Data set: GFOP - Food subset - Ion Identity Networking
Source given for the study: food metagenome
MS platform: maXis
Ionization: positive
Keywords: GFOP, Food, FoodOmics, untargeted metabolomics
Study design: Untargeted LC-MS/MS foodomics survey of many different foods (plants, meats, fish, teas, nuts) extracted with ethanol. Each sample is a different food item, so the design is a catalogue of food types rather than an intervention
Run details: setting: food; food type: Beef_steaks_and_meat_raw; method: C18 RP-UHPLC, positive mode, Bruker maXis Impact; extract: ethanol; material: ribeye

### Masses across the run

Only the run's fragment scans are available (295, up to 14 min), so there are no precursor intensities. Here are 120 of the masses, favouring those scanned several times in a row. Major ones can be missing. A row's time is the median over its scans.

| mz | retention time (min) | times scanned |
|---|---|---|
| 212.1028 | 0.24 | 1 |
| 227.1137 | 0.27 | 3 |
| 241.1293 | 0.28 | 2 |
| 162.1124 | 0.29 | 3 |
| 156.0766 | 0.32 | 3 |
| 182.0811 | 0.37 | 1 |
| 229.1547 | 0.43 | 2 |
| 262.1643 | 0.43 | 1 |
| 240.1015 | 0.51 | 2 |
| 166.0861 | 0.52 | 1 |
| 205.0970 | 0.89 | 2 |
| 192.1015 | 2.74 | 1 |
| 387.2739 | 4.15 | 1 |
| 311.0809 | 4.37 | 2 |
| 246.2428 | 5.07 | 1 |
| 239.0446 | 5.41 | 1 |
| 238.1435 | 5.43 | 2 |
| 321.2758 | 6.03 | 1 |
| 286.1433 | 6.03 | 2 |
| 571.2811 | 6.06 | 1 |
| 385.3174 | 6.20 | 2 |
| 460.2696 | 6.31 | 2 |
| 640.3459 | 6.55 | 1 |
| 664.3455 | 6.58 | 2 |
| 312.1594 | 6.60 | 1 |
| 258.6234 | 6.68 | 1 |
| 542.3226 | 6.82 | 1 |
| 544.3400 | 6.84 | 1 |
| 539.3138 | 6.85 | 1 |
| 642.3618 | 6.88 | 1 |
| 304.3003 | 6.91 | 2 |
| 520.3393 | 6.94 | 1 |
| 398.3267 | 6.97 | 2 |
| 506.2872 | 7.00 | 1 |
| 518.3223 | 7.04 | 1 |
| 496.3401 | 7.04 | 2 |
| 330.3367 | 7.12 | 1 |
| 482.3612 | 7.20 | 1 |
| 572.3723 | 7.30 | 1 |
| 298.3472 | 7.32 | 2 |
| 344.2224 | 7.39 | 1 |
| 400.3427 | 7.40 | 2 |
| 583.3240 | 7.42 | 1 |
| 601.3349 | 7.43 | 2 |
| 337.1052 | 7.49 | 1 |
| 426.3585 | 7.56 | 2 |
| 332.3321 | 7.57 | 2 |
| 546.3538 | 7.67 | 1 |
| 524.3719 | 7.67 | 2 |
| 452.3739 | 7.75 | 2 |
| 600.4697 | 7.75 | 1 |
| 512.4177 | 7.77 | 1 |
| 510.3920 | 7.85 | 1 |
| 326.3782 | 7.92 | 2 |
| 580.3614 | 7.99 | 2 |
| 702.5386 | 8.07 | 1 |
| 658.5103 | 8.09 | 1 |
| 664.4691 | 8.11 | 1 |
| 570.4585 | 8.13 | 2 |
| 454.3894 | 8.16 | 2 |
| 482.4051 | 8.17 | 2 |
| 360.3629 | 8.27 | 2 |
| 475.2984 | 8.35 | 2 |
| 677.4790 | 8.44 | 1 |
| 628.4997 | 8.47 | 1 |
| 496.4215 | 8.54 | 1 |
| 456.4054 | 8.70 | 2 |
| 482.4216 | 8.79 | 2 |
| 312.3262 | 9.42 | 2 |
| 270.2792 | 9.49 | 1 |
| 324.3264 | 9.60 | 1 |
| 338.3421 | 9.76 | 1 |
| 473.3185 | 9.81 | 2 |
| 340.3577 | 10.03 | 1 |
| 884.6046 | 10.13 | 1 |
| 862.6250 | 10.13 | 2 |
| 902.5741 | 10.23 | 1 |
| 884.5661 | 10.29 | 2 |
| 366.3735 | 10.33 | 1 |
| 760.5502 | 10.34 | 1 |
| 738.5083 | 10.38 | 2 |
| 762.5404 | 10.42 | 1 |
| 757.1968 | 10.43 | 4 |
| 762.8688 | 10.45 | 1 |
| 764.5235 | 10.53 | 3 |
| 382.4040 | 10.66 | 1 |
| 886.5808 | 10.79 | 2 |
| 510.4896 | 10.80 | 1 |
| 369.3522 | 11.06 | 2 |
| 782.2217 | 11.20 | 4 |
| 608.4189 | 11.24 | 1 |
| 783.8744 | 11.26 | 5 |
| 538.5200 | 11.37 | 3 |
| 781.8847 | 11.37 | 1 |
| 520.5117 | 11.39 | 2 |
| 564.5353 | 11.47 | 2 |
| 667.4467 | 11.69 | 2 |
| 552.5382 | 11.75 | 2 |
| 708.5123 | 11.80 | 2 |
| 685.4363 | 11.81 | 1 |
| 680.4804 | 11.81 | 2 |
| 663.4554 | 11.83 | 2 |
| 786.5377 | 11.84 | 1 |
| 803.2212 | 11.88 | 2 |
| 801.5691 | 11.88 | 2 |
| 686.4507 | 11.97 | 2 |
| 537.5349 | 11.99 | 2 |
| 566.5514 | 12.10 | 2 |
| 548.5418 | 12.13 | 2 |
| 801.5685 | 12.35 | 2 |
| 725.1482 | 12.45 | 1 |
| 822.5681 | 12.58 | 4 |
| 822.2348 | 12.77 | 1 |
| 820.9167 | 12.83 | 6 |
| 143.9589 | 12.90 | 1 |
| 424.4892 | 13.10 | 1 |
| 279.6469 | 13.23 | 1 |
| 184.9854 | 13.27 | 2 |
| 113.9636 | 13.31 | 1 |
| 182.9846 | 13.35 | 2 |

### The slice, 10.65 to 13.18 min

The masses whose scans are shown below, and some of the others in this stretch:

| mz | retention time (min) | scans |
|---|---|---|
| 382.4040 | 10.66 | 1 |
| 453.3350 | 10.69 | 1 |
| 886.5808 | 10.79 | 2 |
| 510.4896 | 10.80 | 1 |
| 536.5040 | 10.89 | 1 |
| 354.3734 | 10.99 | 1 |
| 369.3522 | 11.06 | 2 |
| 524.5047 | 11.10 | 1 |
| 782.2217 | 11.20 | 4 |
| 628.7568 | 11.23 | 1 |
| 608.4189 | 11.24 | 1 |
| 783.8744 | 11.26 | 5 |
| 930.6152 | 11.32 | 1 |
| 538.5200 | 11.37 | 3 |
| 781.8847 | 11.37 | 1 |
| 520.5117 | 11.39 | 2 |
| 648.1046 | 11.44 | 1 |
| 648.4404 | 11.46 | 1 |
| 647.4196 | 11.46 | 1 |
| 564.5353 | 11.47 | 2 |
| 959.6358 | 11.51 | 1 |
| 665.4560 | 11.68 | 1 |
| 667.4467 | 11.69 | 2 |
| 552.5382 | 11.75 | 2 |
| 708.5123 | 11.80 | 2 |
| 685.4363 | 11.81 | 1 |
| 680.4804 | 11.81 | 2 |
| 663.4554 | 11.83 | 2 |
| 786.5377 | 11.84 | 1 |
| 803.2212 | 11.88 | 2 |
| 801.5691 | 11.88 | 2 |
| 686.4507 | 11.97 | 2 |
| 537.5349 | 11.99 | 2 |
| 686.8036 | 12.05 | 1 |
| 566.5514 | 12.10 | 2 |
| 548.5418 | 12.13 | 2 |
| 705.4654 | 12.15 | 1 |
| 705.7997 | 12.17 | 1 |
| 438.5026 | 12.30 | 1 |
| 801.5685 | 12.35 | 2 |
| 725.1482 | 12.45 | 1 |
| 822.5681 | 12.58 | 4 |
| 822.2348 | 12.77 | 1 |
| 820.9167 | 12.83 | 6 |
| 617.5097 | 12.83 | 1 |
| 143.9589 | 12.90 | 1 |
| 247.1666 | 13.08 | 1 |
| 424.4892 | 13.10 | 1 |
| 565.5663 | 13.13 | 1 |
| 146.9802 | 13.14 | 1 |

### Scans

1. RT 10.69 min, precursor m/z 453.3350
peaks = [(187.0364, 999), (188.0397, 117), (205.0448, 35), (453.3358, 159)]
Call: Tentative composition C28H46NaO3+. Estimated probability 0.58.
Ranked candidates for C28H46O3 [M+Na]+: Cc1c(O)cc2c(c1C=O)OC(C)(CCCC(C)CCCC(C)CCCC(C)C)CC2 (0.11); Cc1cc(O)c(C=O)c2c1OC(C)(CCCC(C)CCCC(C)CCCC(C)C)CC2 (0.10); CC(=O)c1c(O)ccc2c1OC(C)(CCCC(C)CCCC(C)CCCC(C)C)CC2 (0.06); CC(=O)c1cc2c(cc1O)OC(C)(CCCC(C)CCCC(C)CCCC(C)C)CC2 (0.04); none of these (0.69)
Peak formulas, by exact mass: 187.0364: C9H8NaO3+; 453.3358: C28H46NaO3+ precursor

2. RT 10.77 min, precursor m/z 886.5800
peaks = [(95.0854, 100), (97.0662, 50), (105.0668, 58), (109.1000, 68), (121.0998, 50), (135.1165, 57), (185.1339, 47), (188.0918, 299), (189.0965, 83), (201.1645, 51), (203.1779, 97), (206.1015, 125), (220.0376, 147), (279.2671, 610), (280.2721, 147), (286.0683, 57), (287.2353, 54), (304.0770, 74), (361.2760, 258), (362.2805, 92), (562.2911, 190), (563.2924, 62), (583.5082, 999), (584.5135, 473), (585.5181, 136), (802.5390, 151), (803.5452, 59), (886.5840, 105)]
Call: Tentatively CCCCCC=CCC=CCC=CCC=CCCCC(=O)OC(COC=CCCCCCCCCCCCCCC)COP(=O)(O)OCCNCC1(O)OCC(O)C(O)C1O or a related isomer (C47H84NO12P, [M+H]+). Estimated probability 0.67. Class: Glycerophospholipids.
Peak formulas, by exact mass: 95.0854: C7H11+; 135.1165: C10H15+; 188.0918: C8H14NO4+; 201.1645: C15H21+; 206.1015: C8H16NO5+; 220.0376: C7H11NO5P+; 279.2671: C19H35O+; 286.0683: C8H17NO8P+; 287.2353: C20H31O+; 562.2911: C27H47O10P+•; 583.5082: C39H67O3+; 802.5390: C46H77NO8P+; 886.5840: C47H85NO12P+ precursor

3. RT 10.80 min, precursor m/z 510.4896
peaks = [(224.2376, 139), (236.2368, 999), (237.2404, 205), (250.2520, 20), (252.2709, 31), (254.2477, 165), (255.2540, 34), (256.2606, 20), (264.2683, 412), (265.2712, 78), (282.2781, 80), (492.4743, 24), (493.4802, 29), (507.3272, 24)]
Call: Lipid: Cer 32:1;O2 (C32H63NO3, [M+H]+). Sum composition; the individual chains are not resolved.
Peak formulas, by exact mass: 224.2376: C15H30N+; 236.2368: C16H30N+; 254.2477: C16H32NO+; 264.2683: C18H34N+; 282.2781: C18H36NO+

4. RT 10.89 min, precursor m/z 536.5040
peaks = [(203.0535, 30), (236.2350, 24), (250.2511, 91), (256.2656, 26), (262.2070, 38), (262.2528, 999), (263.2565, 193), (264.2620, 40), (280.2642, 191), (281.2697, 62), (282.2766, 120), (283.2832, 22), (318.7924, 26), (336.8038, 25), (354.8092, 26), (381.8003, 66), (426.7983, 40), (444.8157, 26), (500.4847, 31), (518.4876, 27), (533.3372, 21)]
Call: A weak lead: Cer 34:2;O2, C34H65NO3, [M+H]+. This ion alone may not settle the call. Estimated probability 0.57.
Peak formulas, by exact mass: 262.2528: C18H32N+; 280.2642: C18H34NO+

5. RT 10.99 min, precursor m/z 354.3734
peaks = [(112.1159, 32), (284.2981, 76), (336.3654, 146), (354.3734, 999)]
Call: The ion is C23H48NO+. This scan alone may not settle the call.

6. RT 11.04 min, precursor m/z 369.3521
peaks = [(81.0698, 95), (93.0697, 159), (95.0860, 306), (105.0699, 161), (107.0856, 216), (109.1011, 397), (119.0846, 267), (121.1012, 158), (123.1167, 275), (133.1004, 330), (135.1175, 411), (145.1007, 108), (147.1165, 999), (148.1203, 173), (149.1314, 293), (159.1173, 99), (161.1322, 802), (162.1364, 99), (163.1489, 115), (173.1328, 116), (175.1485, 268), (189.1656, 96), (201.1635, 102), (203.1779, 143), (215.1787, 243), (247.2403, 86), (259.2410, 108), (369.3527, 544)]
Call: The ion is C27H45+. Estimated probability 1.00. Class: Steroids and steroid derivatives.
Peak formulas, by exact mass: 81.0698: C6H9+; 93.0697: C7H9+; 95.0860: C7H11+; 105.0699: C8H9+; 107.0856: C8H11+; 109.1011: C8H13+; 119.0846: C9H11+; 121.1012: C9H13+; 123.1167: C9H15+; 133.1004: C10H13+; 135.1175: C10H15+; 145.1007: C11H13+; 147.1165: C11H15+; 149.1314: C11H17+; 159.1173: C12H15+; 161.1322: C12H17+; 163.1489: C12H19+; 173.1328: C13H17+ (C14H28 lost); 175.1485: C13H19+ (C14H26 lost); 201.1635: C15H21+ (C12H24 lost); 215.1787: C16H23+ (C11H22 lost); 247.2403: C18H31+ (C9H14 lost); 259.2410: C19H31+ (C8H14 lost); 369.3527: C27H45+ precursor

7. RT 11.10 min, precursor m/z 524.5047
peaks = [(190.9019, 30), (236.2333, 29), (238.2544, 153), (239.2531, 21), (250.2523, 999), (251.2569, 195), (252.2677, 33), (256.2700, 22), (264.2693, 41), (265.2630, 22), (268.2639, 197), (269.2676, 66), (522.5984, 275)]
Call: Likely formula C33H65NO3 ([M+H]+, ion C33H66NO3+). Estimated probability 0.99. Class: Sphingolipids.
Peak formulas, by exact mass: 238.2544: C16H32N+; 250.2523: C17H32N+; 264.2693: C18H34N+; 268.2639: C17H34NO+

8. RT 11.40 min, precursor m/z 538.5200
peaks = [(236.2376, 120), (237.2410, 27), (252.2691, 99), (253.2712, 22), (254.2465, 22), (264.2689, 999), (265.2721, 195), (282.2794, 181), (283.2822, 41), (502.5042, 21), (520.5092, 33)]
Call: ceramide; Cer 18:1;O2/16:0; C34H67NO3; [M+H]+.
Peak formulas, by exact mass: 236.2376: C16H30N+; 252.2691: C17H34N+; 264.2689: C18H34N+; 282.2794: C18H36NO+

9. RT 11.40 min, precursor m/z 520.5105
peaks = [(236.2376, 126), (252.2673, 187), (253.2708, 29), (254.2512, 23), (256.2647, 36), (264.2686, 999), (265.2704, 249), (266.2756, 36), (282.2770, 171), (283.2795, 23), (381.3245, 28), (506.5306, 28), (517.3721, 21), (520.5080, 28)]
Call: Appears at about the same time as scan 8, and together they fit one molecule, C34H67NO3, as [M+H]+ there and [M+H-H2O]+ here. Lipid: Cer 18:1;O2/16:0 (C34H67NO3, [M+H-H2O]+). Double-bond positions are not determined.
Peak formulas, by exact mass: 236.2376: C16H30N+; 252.2673: C17H34N+; 264.2686: C18H34N+; 520.5080: C34H66NO2+ precursor

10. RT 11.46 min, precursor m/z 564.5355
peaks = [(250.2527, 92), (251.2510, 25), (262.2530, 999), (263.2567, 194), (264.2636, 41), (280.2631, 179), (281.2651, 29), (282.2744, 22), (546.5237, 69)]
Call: A weak lead: Cer 36:2;O2, C36H69NO3, [M+H]+. This scan alone may not settle the call. Estimated probability 0.54.
Peak formulas, by exact mass: 250.2527: C17H32N+; 262.2530: C18H32N+; 280.2631: C18H34NO+; 546.5237: C36H68NO2+ (H2O lost)

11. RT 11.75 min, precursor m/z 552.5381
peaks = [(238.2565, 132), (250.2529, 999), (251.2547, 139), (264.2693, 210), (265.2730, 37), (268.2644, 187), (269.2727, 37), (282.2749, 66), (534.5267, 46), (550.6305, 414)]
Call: Likely formula C35H69NO3 ([M+H]+, ion C35H70NO3+). Estimated probability 1.00.
Peak formulas, by exact mass: 250.2529: C17H32N+; 264.2693: C18H34N+; 268.2644: C17H34NO+; 534.5267: C35H68NO2+ (H2O lost)

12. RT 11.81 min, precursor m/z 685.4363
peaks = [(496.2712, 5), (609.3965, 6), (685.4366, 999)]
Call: Tentative composition C42H63NaO4P+. This ion alone may not settle the call.

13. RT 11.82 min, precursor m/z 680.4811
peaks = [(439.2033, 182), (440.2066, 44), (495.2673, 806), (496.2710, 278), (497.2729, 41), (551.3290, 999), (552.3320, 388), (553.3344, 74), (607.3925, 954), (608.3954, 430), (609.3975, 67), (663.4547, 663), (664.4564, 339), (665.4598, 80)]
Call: [M+NH4]+ of C42H63O4P, probably Tris(2,4-di-tert-butylphenyl)phosphate, CC(C)(C)c1ccc(OP(=O)(Oc2ccc(C(C)(C)C)cc2C(C)(C)C)Oc2ccc(C(C)(C)C)cc2C(C)(C)C)c(C(C)(C)C)c1. Estimated probability 0.80.
Ranked candidates for C42H63O4P [M+NH4]+: Tris(2,4-di-tert-butylphenyl)phosphate, CC(C)(C)c1ccc(OP(=O)(Oc2ccc(C(C)(C)C)cc2C(C)(C)C)Oc2ccc(C(C)(C)C)cc2C(C)(C)C)c(C(C)(C)C)c1 (0.80); none of these (0.20)
Peak formulas, by exact mass: 439.2033: C26H32O4P+; 495.2673: C30H40O4P+ (C12H27N lost); 551.3290: C34H48O4P+ (C8H19N lost); 607.3925: C38H56O4P+ (C4H11N lost); 663.4547: C42H64O4P+ (NH3 lost)

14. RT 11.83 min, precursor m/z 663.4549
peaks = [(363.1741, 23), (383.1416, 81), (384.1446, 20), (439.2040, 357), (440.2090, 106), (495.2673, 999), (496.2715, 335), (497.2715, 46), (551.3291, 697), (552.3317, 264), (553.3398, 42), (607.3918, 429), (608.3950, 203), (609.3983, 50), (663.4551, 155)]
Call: Elutes with scan 13, and together they fit one molecule, C42H63O4P, as [M+NH4]+ there and [M+H]+ here. Tris(2,4-di-tert-butylphenyl)phosphate, C42H63O4P, [M+H]+, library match (level 2). SMILES CC(C)(C)c1ccc(OP(=O)(Oc2ccc(C(C)(C)C)cc2C(C)(C)C)Oc2ccc(C(C)(C)C)cc2C(C)(C)C)c(C(C)(C)C)c1 No standard was run, so an isomer is possible.
Peak formulas, by exact mass: 383.1416: C22H24O4P+; 439.2040: C26H32O4P+; 495.2673: C30H40O4P+ (C12H24 lost); 551.3291: C34H48O4P+ (C8H16 lost); 607.3918: C38H56O4P+ (C4H8 lost); 663.4551: C42H64O4P+ precursor

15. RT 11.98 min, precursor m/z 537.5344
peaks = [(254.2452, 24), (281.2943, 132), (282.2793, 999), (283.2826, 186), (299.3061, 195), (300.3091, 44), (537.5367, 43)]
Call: Tentatively N-[2-(hexadecanoylamino)ethyl]hexadecanamide, CCCCCCCCCCCCCCCC(=O)NCCNC(=O)CCCCCCCCCCCCCCC or a related isomer (C34H68N2O2, [M+H]+). Estimated probability 0.68. Class: Fatty Acyls.
Peak formulas, by exact mass: 281.2943: C18H37N2+; 282.2793: C18H36NO+; 299.3061: C18H39N2O+; 537.5367: C34H69N2O2+ precursor

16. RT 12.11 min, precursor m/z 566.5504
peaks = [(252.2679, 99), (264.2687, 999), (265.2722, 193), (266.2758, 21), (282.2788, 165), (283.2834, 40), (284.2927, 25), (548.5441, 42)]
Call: [M+H]+ of Cer 18:1;O2/18:0, C36H71NO3 (rule-based lipid annotation).
Peak formulas, by exact mass: 252.2679: C17H34N+; 264.2687: C18H34N+; 282.2788: C18H36NO+

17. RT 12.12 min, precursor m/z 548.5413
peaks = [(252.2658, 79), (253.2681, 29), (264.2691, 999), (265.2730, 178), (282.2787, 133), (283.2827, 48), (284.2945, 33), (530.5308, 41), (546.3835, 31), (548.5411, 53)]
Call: Appears at about the same time as scan 16, and together they fit one molecule, C36H71NO3, as [M+H]+ there and [M+H-H2O]+ here. Fragments are those of a ceramide. Mass fits Cer 18:1;O2/18:0, C36H71NO3, as [M+H-H2O]+. Double-bond positions are not determined.
Peak formulas, by exact mass: 264.2691: C18H34N+; 282.2787: C18H36NO+; 530.5308: C36H68NO+ (H2O lost); 548.5411: C36H70NO2+ precursor

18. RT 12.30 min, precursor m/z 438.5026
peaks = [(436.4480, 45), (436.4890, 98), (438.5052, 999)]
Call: Tentative composition C30H64N+. This scan alone may not settle the call.

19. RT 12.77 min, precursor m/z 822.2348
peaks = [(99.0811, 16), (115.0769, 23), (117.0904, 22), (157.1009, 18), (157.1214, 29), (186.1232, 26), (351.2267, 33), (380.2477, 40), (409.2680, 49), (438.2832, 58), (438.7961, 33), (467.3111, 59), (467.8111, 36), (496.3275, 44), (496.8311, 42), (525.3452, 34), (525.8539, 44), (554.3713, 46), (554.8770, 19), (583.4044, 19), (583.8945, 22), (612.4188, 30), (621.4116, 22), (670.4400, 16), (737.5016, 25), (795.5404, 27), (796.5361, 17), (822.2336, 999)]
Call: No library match. Formula: undetermined. Low-mass fragments fit 157.1009 C12H13+, 99.0811 C6H11O+.

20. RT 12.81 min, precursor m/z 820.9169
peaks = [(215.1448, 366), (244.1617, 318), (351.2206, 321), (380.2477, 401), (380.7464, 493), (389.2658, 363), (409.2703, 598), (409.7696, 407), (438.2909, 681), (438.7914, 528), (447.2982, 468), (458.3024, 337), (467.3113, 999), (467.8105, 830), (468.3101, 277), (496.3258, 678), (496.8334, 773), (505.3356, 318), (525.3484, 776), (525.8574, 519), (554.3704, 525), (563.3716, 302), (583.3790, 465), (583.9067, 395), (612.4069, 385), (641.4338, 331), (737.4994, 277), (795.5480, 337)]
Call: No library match. Formula: undetermined.

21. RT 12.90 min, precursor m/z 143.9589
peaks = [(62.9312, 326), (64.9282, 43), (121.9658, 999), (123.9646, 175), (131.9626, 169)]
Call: Reads as inorganic or metal-containing ion. Estimated probability 0.80.

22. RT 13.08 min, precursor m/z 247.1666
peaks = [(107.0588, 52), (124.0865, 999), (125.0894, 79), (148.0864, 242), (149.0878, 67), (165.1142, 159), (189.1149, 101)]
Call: Tentative composition C12H19N6+. Estimated probability 0.74.
Peak formulas, by exact mass: 124.0865: C6H10N3+ (C6H9N3 lost); 148.0864: C8H10N3+ (C4H9N3 lost); 165.1142: C8H13N4+ (C4H6N2 lost)

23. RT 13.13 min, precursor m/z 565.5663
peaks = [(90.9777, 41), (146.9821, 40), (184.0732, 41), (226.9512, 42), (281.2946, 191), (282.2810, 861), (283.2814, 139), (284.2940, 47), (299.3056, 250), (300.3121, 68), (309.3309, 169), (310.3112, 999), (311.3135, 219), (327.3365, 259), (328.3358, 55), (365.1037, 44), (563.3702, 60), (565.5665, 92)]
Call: Tentative composition C36H73N2O2+. This spectrum alone may not be enough to confirm it. Estimated probability 0.78.
Ranked candidates for C36H72N2O2 [M+H]+: N-[2-(hexadecanoylamino)ethyl]octadecanamide, CCCCCCCCCCCCCCCCCC(=O)NCCNC(=O)CCCCCCCCCCCCCCC (0.11); CCCCCCCCCCCCCCCC(=O)NCCN(CC)C(=O)CCCCCCCCCCCCCCC (in silico) (0.05); none of these (0.84)
Peak formulas, by exact mass: 281.2946: C18H37N2+; 284.2940: C18H38NO+; 299.3056: C18H39N2O+; 310.3112: C20H40NO+; 327.3365: C20H43N2O+; 565.5665: C36H73N2O2+ precursor

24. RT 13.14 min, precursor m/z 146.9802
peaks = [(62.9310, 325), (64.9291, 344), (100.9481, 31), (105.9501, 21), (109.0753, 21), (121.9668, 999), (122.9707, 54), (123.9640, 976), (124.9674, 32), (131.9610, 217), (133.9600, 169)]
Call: Reads as inorganic or metal-containing ion. Estimated probability 0.80.

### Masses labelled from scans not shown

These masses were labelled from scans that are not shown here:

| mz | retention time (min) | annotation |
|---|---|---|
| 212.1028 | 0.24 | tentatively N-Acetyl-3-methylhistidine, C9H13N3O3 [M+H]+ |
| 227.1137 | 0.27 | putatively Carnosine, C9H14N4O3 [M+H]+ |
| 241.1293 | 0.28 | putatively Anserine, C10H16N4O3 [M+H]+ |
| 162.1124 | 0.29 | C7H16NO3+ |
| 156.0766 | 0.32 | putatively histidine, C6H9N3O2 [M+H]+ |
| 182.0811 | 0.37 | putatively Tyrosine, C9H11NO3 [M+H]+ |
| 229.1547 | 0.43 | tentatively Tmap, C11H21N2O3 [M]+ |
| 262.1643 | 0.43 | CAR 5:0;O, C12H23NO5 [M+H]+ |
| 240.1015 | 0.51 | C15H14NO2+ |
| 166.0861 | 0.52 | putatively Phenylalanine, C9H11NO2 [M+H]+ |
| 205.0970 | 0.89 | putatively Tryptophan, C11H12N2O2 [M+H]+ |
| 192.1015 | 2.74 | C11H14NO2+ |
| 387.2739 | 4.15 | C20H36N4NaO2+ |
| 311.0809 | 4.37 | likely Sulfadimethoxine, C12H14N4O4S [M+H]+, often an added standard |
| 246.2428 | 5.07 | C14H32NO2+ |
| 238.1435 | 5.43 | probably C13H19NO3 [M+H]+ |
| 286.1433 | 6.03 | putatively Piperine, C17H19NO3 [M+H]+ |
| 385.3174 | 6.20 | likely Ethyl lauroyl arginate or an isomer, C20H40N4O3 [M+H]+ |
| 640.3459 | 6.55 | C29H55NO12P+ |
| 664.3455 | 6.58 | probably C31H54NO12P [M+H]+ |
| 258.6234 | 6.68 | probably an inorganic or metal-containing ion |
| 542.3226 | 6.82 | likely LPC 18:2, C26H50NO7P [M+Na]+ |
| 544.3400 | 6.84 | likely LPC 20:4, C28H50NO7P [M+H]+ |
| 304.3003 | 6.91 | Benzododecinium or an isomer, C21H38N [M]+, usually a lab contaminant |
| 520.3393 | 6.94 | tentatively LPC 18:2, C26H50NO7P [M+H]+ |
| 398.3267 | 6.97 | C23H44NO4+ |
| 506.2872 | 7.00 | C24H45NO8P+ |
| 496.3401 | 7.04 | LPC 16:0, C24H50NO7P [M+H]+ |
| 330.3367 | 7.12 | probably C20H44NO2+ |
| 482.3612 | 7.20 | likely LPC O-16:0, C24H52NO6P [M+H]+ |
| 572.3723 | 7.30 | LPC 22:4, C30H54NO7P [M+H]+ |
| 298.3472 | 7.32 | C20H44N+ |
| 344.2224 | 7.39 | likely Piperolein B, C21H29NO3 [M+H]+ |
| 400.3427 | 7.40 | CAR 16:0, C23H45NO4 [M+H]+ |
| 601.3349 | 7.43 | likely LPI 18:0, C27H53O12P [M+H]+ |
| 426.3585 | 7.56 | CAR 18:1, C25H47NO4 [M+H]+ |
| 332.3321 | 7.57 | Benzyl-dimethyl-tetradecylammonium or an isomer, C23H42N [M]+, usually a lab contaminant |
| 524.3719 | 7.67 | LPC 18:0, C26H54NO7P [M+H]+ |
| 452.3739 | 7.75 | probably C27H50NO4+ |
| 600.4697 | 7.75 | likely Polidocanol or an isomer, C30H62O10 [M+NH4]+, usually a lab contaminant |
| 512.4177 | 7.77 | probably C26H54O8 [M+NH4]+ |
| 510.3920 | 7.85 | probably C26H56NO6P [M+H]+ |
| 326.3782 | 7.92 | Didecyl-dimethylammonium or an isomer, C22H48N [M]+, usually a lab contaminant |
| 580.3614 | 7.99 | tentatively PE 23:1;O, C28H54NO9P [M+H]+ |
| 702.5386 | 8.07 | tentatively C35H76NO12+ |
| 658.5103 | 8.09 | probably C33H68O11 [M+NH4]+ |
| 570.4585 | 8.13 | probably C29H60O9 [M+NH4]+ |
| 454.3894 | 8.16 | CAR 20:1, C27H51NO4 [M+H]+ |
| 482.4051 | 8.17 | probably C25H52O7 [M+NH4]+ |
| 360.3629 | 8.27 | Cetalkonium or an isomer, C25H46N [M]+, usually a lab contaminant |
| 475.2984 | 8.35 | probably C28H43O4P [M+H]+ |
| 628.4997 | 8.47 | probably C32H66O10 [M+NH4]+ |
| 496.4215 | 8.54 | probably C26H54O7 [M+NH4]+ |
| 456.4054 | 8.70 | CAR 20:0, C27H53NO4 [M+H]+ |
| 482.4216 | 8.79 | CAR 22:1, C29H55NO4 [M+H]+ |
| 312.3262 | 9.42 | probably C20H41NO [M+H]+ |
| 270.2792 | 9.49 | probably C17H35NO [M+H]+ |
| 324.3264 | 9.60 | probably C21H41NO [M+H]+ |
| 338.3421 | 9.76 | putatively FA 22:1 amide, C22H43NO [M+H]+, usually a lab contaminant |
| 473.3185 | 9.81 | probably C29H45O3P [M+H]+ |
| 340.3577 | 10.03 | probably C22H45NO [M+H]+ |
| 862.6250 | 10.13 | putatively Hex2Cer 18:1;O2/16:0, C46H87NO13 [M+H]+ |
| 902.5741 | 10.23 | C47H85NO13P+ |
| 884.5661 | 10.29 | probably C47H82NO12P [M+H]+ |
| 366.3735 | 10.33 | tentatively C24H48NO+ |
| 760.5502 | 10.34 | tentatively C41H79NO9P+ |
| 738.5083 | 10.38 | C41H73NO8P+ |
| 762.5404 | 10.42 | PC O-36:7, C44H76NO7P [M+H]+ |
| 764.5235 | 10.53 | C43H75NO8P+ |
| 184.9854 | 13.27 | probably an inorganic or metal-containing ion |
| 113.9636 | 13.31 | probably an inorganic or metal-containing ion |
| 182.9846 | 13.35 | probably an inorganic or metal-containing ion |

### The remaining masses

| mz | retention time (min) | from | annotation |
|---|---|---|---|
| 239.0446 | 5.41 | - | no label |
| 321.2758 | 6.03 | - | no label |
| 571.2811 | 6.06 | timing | probably [2M+H]+ of the molecule that gives 286.1433 (putatively Piperine) |
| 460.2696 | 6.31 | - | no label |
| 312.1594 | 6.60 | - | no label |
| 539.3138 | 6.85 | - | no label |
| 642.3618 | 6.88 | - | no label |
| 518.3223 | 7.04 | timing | probably [M+Na]+ of the molecule that gives 496.3401 (LPC 16:0) |
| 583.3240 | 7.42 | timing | probably [M+H-H2O]+ of the molecule that gives 601.3349 (likely LPI 18:0) |
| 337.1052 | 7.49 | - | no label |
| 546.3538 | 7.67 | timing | probably [M+Na]+ of the molecule that gives 524.3719 (LPC 18:0) |
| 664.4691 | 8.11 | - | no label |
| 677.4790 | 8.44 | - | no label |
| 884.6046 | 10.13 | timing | probably [M+Na]+ of the molecule that gives 862.6250 (putatively Hex2Cer 18:1;O2/16:0) |
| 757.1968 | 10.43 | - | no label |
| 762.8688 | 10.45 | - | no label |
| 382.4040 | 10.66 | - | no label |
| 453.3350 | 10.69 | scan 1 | tentatively C28H46NaO3+ |
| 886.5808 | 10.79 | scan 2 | tentatively CCCCCC=CCC=CCC=CCC=CCCCC(=O)OC(COC=CCCCCCCCCCCCCCC)COP(=O)(O)OCCNCC1(O)OCC(O)C(O)C1O or an isomer, C47H84NO12P [M+H]+ |
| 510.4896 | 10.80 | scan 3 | Cer 32:1;O2, C32H63NO3 [M+H]+ |
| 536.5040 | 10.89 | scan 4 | tentatively Cer 34:2;O2, C34H65NO3 [M+H]+ |
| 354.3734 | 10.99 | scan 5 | probably C23H48NO+ |
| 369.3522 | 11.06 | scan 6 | C27H45+ |
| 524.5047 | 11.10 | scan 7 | probably C33H65NO3 [M+H]+ |
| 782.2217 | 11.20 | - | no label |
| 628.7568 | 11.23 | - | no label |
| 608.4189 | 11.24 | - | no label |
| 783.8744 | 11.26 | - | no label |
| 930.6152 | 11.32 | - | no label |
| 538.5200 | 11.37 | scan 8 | Cer 18:1;O2/16:0, C34H67NO3 [M+H]+ |
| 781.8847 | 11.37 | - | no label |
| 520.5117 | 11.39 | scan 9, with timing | probably [M+H-H2O]+ of the molecule that gives 538.5200 (Cer 18:1;O2/16:0) |
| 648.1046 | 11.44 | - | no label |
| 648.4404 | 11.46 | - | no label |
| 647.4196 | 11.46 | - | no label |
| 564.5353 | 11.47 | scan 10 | tentatively Cer 36:2;O2, C36H69NO3 [M+H]+ |
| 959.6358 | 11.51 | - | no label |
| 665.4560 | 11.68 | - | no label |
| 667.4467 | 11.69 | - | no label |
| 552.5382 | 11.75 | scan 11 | probably C35H69NO3 [M+H]+ |
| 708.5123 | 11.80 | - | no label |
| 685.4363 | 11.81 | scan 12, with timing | probably [M+Na]+ of the molecule that gives 663.4554 (putatively Tris(2,4-di-tert-butylphenyl)phosphate), usually a lab contaminant |
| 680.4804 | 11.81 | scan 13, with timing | probably [M+NH4]+ of the molecule that gives 663.4554 (putatively Tris(2,4-di-tert-butylphenyl)phosphate), usually a lab contaminant |
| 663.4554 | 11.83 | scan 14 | putatively Tris(2,4-di-tert-butylphenyl)phosphate, C42H63O4P [M+H]+, usually a lab contaminant |
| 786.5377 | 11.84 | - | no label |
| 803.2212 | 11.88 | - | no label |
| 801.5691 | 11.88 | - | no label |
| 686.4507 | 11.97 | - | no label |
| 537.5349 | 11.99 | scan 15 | tentatively N-[2-(hexadecanoylamino)ethyl]hexadecanamide or an isomer, C34H68N2O2 [M+H]+, usually a lab contaminant |
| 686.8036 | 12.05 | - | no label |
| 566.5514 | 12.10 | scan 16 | Cer 18:1;O2/18:0, C36H71NO3 [M+H]+ |
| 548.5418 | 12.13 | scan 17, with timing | probably [M+H-H2O]+ of the molecule that gives 566.5514 (Cer 18:1;O2/18:0) |
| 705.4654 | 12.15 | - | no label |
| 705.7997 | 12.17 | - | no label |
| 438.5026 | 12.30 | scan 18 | tentatively C30H64N+ |
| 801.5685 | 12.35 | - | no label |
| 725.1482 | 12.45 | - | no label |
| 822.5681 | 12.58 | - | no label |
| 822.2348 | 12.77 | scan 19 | no label |
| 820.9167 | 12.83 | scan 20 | no label |
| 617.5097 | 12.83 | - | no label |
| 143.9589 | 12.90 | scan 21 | probably an inorganic or metal-containing ion |
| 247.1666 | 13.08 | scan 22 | tentatively C12H19N6+ |
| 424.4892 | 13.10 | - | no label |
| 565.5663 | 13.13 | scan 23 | tentatively C36H73N2O2+ |
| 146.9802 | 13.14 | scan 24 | probably an inorganic or metal-containing ion |
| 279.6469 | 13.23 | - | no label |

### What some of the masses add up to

- At 6.03 min, 2 masses probably come from one molecule, putatively Piperine (C17H19NO3): 286.1433 [M+H]+ and 571.2811 [2M+H]+.
- At 7.04 min, 2 masses probably come from one molecule, LPC 16:0 (C24H50NO7P): 496.3401 [M+H]+ and 518.3223 [M+Na]+.
- At 7.43 min, 2 masses probably come from one molecule, likely LPI 18:0 (C27H53O12P): 601.3349 [M+H]+ and 583.3240 [M+H-H2O]+.
- At 7.67 min, 2 masses probably come from one molecule, LPC 18:0 (C26H54NO7P): 524.3719 [M+H]+ and 546.3538 [M+Na]+.
- At 10.13 min, 2 masses probably come from one molecule, putatively Hex2Cer 18:1;O2/16:0 (C46H87NO13): 862.6250 [M+H]+ and 884.6046 [M+Na]+.
- At 11.37 min, 2 masses probably come from one molecule, Cer 18:1;O2/16:0 (C34H67NO3): 538.5200 [M+H]+ and 520.5117 [M+H-H2O]+.
- At 11.83 min, 3 masses probably come from one molecule, putatively Tris(2,4-di-tert-butylphenyl)phosphate (C42H63O4P), usually a lab contaminant: 663.4554 [M+H]+, 685.4363 [M+Na]+ and 680.4804 [M+NH4]+.
- At 12.10 min, 2 masses probably come from one molecule, Cer 18:1;O2/18:0 (C36H71NO3): 566.5514 [M+H]+ and 548.5418 [M+H-H2O]+.